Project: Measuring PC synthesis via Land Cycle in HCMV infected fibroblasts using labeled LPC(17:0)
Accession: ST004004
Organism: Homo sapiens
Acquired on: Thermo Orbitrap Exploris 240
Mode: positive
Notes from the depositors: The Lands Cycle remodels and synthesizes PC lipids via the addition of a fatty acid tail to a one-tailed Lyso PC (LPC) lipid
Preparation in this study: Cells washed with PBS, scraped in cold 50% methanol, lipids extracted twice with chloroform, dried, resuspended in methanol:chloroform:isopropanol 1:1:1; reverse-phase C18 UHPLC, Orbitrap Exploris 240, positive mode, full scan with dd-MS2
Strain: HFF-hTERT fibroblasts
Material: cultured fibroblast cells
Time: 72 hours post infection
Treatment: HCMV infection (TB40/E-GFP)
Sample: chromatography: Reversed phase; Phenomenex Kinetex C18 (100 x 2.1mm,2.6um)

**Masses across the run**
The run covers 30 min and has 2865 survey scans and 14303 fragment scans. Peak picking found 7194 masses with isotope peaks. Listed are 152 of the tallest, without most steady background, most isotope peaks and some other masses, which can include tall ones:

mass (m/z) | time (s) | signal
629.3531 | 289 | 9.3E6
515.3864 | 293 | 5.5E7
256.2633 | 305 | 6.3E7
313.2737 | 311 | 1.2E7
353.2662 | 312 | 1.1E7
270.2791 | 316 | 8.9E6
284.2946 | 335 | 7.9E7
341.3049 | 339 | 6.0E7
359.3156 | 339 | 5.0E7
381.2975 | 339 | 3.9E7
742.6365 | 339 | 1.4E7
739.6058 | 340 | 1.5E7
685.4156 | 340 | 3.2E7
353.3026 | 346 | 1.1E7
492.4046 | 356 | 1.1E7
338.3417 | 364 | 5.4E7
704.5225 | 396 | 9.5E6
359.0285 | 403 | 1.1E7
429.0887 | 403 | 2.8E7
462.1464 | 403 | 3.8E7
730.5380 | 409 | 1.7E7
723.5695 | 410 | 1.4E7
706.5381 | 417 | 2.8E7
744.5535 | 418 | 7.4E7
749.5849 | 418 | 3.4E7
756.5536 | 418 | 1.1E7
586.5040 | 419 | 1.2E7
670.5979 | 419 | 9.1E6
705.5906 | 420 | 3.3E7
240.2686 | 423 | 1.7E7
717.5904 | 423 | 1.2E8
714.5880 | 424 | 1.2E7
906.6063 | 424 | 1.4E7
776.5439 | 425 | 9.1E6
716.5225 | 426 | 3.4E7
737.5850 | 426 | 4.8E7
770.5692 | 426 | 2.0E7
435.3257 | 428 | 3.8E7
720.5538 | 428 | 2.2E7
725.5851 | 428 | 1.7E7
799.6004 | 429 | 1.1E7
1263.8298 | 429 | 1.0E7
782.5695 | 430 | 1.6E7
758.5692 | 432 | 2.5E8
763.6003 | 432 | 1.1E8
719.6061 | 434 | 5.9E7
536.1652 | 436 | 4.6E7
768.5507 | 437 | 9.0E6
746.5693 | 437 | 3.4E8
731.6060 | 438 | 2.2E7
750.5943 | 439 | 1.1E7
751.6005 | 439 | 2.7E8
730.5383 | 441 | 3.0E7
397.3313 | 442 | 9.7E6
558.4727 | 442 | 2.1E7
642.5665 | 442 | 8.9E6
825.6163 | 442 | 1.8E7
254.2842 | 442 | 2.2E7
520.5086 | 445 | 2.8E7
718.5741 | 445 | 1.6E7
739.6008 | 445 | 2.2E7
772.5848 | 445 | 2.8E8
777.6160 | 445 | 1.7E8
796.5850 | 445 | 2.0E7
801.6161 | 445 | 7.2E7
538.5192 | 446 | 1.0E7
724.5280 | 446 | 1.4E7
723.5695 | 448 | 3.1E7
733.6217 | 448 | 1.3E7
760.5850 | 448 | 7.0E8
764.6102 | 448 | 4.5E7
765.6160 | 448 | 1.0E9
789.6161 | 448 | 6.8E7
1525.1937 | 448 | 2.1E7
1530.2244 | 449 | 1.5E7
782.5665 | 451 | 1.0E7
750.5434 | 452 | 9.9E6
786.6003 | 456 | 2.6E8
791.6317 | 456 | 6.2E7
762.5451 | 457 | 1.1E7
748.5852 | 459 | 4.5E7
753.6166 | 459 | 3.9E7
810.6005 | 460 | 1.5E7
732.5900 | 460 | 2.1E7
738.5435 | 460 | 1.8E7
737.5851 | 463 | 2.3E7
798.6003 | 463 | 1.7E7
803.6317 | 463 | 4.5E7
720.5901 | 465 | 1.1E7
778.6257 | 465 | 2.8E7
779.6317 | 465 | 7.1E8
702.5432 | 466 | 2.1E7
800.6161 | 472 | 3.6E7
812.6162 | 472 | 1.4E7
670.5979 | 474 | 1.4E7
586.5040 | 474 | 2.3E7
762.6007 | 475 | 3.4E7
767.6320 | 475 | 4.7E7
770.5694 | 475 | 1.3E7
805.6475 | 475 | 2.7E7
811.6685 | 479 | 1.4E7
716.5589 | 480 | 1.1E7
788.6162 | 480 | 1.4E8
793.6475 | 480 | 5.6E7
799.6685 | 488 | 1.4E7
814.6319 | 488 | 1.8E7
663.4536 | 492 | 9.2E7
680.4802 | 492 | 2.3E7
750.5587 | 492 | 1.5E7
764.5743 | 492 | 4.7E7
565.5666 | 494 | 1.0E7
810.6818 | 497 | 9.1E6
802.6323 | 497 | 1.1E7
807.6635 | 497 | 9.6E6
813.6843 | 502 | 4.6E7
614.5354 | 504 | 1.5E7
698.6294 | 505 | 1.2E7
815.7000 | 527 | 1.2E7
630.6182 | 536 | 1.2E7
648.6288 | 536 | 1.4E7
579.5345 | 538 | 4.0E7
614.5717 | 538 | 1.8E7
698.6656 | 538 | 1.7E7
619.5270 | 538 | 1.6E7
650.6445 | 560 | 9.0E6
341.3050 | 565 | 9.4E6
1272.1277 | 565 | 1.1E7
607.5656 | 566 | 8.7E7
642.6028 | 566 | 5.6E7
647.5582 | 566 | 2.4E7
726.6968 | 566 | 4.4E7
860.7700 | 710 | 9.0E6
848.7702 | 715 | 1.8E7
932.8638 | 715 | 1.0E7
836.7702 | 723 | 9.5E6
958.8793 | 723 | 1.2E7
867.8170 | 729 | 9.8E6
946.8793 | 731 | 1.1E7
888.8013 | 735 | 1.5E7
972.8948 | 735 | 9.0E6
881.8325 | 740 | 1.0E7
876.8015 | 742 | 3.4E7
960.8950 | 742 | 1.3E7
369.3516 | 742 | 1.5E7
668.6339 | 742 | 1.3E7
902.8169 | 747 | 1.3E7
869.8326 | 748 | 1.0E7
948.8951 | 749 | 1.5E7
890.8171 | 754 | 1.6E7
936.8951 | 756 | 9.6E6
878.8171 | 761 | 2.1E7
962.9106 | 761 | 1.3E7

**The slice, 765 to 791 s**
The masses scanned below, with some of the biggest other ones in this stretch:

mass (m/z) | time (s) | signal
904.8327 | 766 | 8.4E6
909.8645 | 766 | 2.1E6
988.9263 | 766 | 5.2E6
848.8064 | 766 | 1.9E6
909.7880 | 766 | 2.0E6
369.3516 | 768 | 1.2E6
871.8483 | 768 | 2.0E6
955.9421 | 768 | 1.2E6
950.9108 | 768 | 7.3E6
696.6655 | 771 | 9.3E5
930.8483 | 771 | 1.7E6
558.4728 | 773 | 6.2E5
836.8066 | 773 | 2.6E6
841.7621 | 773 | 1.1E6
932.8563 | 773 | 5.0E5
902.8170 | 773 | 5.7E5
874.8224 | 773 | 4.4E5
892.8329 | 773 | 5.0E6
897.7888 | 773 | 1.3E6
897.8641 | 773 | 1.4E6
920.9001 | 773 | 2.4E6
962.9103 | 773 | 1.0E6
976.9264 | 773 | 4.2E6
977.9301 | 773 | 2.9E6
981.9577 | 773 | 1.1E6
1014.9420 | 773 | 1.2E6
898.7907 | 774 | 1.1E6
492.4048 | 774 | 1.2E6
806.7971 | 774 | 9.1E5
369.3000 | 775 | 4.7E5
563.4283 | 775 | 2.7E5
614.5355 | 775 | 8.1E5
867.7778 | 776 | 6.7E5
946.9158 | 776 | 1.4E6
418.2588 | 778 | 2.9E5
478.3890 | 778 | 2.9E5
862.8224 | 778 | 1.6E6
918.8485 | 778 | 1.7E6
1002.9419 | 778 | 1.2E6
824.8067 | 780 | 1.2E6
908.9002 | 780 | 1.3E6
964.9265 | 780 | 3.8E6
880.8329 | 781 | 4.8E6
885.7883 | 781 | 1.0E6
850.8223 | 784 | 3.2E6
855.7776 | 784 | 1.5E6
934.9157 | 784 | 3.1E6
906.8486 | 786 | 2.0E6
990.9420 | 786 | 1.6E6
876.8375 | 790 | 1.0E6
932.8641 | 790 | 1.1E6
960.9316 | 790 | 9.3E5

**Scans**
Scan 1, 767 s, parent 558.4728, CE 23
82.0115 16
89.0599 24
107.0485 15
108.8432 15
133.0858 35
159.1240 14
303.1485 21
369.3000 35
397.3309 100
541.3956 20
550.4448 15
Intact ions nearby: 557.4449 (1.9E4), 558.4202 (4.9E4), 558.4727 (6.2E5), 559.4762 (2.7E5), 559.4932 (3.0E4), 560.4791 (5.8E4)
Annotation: Ion formula probably C32H64NO6+.
Peak assignments: 397.3309 C24H45O4+; 369.3000 C22H41O4+; 107.0485 C7H7O+

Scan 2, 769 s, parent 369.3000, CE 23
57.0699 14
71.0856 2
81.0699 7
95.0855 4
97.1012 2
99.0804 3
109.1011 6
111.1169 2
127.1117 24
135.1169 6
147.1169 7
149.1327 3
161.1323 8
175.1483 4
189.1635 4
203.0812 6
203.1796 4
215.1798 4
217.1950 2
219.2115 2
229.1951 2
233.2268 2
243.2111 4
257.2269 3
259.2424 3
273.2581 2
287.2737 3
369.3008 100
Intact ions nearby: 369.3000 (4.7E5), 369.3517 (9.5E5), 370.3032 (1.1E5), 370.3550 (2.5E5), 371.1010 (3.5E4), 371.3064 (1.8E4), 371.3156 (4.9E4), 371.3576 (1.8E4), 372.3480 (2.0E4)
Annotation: Ion formula probably C22H41O4+. The spectrum may be mixed.
Peak assignments: 369.3008 C22H41O4+ precursor; 287.2737 C21H35+; 273.2581 C20H33+; 259.2424 C19H31+; 257.2269 C19H29+; 233.2268 C17H29+; 219.2115 C16H27+; 189.1635 C14H21+; 175.1483 C13H19+; 161.1323 C12H17+; 149.1327 C11H17+; 147.1169 C11H15+; 135.1169 C10H15+; 127.1117 C8H15O+; 111.1169 C8H15+; 109.1011 C8H13+; 99.0804 C6H11O+; 97.1012 C7H13+; 95.0855 C7H11+; 81.0699 C6H9+; 71.0856 C5H11+; 57.0699 C4H9+

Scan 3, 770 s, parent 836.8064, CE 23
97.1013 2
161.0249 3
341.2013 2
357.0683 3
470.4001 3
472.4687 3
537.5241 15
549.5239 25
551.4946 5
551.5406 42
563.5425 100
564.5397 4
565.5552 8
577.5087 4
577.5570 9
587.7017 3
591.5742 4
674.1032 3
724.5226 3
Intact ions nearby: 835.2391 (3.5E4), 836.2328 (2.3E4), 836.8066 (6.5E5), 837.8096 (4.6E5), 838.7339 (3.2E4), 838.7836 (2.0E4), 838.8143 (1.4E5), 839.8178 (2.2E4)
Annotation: Ion formula C53H106NO5+; adduct and structure open. This scan alone may not settle the call.

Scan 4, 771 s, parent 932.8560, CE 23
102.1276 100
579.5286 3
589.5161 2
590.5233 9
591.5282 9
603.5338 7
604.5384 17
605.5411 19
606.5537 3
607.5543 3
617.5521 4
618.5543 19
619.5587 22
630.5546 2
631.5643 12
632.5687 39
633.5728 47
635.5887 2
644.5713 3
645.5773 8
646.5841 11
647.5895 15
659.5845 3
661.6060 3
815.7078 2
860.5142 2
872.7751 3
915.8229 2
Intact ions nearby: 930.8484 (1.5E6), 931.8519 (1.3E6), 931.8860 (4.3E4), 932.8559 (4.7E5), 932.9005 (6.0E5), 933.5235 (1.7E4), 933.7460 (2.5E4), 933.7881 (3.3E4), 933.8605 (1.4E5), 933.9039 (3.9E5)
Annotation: Ion formula probably C59H112NO6+. What was isolated is the M+2 isotope of that ion. The spectrum may be mixed.

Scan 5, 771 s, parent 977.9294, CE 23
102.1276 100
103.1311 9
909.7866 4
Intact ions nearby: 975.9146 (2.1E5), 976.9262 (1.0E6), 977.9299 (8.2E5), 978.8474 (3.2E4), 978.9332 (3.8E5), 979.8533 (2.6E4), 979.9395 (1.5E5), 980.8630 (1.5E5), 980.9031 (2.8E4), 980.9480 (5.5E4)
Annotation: Ion formula probably C62H122NO6+. What was isolated is the M+1 isotope of that ion. Estimated probability 0.80.

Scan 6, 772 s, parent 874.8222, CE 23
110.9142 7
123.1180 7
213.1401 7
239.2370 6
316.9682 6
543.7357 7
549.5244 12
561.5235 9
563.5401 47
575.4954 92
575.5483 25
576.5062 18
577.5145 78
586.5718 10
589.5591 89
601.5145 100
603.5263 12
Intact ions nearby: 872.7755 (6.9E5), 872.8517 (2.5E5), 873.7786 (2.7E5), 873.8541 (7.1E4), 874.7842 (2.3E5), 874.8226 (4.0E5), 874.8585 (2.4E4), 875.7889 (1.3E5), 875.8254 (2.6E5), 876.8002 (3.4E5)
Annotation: Ion formula probably C56H108NO5+. This ion alone may not settle the call.

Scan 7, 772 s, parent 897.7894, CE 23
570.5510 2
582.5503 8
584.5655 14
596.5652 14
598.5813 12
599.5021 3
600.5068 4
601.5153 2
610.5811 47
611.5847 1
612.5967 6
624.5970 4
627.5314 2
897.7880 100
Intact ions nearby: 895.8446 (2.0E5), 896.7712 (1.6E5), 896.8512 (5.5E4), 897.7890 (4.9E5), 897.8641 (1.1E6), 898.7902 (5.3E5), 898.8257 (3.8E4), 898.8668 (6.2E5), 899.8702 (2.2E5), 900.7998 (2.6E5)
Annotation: Ion formula probably C56H106NaO6+. The spectrum may be mixed.

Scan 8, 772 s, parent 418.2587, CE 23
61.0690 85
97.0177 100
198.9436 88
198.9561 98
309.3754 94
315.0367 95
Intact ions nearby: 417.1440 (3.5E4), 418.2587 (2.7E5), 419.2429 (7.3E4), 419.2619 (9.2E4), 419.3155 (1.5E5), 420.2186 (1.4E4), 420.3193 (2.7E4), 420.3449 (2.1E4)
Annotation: Ion formula probably C24H36NO5+. This scan alone may not settle the call. Some main peaks are unassigned, so the spectrum may be mixed.

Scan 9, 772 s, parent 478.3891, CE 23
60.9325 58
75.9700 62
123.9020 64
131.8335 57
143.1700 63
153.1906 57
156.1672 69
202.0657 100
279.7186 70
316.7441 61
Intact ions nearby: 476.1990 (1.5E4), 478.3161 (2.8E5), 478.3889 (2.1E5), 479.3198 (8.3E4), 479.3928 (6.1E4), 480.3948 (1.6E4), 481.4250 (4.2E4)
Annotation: Ion formula probably C29H52NO4+. Some main peaks are unassigned, so the spectrum may be mixed. The spectrum may be mixed.

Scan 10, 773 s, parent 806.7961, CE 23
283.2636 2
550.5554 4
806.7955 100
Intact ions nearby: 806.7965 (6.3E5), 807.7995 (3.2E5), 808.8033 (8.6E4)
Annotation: Ion formula probably C52H104NO4+. Estimated probability 0.83.
Peak assignments: 806.7955 C52H104NO4+ precursor; 550.5554 C36H72NO2+; 283.2636 C18H35O2+

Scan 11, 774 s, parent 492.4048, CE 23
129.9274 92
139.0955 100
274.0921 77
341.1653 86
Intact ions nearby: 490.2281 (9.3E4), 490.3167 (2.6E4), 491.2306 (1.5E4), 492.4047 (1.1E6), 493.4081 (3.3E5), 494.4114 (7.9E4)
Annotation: Ion formula probably C30H54NO4+. This scan alone may not settle the call. Some main peaks are unassigned, so the spectrum may be mixed.

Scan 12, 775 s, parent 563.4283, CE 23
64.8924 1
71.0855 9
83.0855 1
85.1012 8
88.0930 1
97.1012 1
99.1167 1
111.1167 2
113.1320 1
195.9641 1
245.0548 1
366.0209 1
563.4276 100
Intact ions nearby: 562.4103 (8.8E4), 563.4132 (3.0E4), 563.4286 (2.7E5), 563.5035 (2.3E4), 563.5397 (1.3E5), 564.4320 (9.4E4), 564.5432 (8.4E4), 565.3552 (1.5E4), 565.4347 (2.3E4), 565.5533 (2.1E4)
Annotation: Ion formula probably C32H60NaO6+.
Peak assignments: 563.4276 C32H60NaO6+ precursor; 113.1320 C8H17+; 111.1167 C8H15+; 99.1167 C7H15+; 97.1012 C7H13+; 85.1012 C6H13+; 83.0855 C6H11+; 71.0855 C5H11+

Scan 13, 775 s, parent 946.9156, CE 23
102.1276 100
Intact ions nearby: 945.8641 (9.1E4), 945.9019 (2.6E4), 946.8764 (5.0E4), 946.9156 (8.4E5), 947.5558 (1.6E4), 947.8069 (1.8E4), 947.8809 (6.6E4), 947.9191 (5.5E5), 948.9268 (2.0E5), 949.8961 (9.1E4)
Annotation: Ion formula probably C61H120NO5+. This ion alone may not settle the call. Estimated probability 0.80.
Peak assignments: 102.1276 C6H16N+

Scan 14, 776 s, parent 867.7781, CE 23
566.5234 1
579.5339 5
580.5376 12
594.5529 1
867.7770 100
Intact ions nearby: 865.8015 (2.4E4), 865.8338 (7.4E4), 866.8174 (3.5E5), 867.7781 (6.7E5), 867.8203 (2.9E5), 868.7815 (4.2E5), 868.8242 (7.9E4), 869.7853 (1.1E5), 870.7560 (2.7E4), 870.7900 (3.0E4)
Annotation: Ion formula C55H104NaO5+; adduct and structure open. This ion alone may not settle the call.

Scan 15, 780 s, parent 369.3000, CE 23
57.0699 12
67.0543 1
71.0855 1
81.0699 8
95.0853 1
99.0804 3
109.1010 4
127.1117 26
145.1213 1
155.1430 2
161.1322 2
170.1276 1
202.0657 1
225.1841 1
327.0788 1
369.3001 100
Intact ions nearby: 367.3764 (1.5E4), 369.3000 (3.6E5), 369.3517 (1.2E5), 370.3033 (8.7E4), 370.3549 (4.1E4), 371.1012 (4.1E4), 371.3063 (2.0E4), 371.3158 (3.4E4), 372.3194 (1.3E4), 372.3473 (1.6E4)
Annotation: Ion formula C22H41O4+; adduct and structure open. Estimated probability 1.00. Likely class: Fatty Acyls. May be an in-source fragment.
Peak assignments: 369.3001 C22H41O4+ precursor; 161.1322 C12H17+; 155.1430 C10H19O+; 127.1117 C8H15O+; 109.1010 C8H13+; 99.0804 C6H11O+; 81.0699 C6H9+; 71.0855 C5H11+; 67.0543 C5H7+; 57.0699 C4H9+

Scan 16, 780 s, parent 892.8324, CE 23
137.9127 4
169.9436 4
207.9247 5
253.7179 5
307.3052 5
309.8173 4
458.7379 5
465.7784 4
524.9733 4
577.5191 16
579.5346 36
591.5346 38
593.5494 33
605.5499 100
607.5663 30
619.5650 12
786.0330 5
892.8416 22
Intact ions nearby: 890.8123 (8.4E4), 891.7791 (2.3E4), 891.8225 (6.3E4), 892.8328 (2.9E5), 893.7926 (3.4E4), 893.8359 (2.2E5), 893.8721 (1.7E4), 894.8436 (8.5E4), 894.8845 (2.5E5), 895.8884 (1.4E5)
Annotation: [M+NH4]+ of TG 53:1, C56H106O6 (rule-based lipid annotation).
Peak assignments: 892.8416 C56H110NO6+ precursor; 619.5650 C40H75O4+; 607.5663 C39H75O4+; 605.5499 C39H73O4+; 593.5494 C38H73O4+; 591.5346 C38H71O4+; 579.5346 C37H71O4+; 577.5191 C37H69O4+

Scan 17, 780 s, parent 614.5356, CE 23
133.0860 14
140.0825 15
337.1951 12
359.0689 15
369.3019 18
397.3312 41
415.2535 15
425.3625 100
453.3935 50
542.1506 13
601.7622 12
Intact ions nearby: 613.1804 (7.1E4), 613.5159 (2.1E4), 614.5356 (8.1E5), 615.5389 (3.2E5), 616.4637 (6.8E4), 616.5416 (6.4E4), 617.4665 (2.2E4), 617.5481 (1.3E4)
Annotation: Ion C36H72NO6+, likely [M+NH4]+ of C36H68O6; structure open. Estimated probability 0.97. Likely class: Glycerolipids.
Peak assignments: 453.3935 C28H53O4+; 425.3625 C26H49O4+; 397.3312 C24H45O4+

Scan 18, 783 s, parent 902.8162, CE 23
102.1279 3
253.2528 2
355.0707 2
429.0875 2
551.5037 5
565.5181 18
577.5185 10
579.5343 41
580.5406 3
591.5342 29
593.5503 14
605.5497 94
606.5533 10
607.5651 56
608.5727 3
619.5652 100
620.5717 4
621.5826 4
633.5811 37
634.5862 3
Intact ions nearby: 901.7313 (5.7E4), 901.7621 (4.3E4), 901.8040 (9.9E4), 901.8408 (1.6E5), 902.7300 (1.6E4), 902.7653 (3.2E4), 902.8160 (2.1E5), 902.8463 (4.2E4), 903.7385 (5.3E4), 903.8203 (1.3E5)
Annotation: Ion formula probably C57H108NO6+.
Peak assignments: 633.5811 C41H77O4+; 621.5826 C40H77O4+; 619.5652 C40H75O4+; 607.5651 C39H75O4+; 605.5497 C39H73O4+; 593.5503 C38H73O4+; 591.5342 C38H71O4+; 579.5343 C37H71O4+; 577.5185 C37H69O4+; 565.5181 C36H69O4+; 551.5037 C35H67O4+

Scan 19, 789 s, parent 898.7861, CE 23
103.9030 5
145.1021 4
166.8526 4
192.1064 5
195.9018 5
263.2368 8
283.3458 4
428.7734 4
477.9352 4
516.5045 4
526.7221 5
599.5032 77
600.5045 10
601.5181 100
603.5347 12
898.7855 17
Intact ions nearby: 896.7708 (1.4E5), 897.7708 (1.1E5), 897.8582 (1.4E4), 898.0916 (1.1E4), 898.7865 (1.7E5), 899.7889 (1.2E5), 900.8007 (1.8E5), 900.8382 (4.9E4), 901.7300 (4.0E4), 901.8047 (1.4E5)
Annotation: Ion C57H104NO6+, likely [M+NH4]+ of C57H100O6; structure open. Estimated probability 0.96. Likely class: Glycerolipids.
Peak assignments: 898.7855 C57H104NO6+ precursor; 603.5347 C39H71O4+; 601.5181 C39H69O4+; 599.5032 C39H67O4+; 263.2368 C18H31O+

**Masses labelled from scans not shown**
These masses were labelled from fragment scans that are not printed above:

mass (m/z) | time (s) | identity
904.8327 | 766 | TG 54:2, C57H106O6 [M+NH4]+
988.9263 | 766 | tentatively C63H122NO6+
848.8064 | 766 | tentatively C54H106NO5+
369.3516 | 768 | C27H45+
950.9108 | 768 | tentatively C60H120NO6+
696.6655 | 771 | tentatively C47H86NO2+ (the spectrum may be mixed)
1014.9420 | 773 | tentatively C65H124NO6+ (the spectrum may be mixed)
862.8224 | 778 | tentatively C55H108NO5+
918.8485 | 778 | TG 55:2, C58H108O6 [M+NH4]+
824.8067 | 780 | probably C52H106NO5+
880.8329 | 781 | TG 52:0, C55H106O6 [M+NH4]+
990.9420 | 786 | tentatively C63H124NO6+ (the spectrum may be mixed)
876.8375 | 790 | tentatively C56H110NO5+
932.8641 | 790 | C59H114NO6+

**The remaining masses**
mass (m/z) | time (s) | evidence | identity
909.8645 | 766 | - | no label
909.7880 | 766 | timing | probably [M+Na]+ of the molecule that gives 904.8327 (TG 54:2)
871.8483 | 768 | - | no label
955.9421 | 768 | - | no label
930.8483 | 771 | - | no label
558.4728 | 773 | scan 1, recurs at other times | tentatively C32H64NO6+ (perhaps background, or a peak's tail)
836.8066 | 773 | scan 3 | probably C53H106NO5+
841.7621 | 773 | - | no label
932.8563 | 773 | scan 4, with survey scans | probably an isotope peak of 930.8483
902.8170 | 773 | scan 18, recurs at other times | tentatively C57H108NO6+ (perhaps background, or a peak's tail)
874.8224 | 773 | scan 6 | tentatively C56H108NO5+
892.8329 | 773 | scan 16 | TG 53:1, C56H106O6 [M+NH4]+
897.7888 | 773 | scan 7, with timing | probably [M+Na]+ of the molecule that gives 892.8329 (TG 53:1)
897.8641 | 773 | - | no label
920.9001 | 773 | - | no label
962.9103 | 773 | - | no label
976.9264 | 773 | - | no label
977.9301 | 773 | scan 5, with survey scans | probably an isotope peak of 976.9264
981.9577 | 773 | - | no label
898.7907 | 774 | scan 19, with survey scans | probably an isotope peak of 897.7888, and not the ion that its scan alone suggests
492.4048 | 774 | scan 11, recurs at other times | tentatively C30H54NO4+ (the spectrum may be mixed) (perhaps background, or a peak's tail)
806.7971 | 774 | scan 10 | tentatively C52H104NO4+
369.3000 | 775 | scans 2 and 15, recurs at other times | tentatively C22H41O4+ (the spectrum may be mixed) (perhaps background, or a peak's tail)
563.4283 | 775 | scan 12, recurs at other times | tentatively C32H60NaO6+ (perhaps background, or a peak's tail)
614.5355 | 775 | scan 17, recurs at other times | probably C36H68O6 [M+NH4]+ (perhaps background, or a peak's tail)
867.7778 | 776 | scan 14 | probably C55H104NaO5+
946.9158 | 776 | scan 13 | tentatively C61H120NO5+
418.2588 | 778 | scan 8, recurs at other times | tentatively C24H36NO5+ (the spectrum may be mixed) (perhaps background, or a peak's tail)
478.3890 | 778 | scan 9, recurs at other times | tentatively C29H52NO4+ (the spectrum may be mixed) (perhaps background, or a peak's tail)
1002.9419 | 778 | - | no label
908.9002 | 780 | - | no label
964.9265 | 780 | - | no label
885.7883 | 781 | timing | probably [M+Na]+ of the molecule that gives 880.8329 (TG 52:0)
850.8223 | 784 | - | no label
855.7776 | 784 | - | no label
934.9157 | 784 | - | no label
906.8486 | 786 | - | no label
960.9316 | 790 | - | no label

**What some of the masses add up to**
- At 766 s, 2 masses probably come from one molecule, TG 54:2 (C57H106O6): 904.8327 [M+NH4]+ and 909.7880 [M+Na]+.
- At 773 s, 2 masses probably come from one molecule, TG 53:1 (C56H106O6): 892.8329 [M+NH4]+ and 897.7888 [M+Na]+.
- At 781 s, 2 masses probably come from one molecule, TG 52:0 (C55H106O6): 880.8329 [M+NH4]+ and 885.7883 [M+Na]+.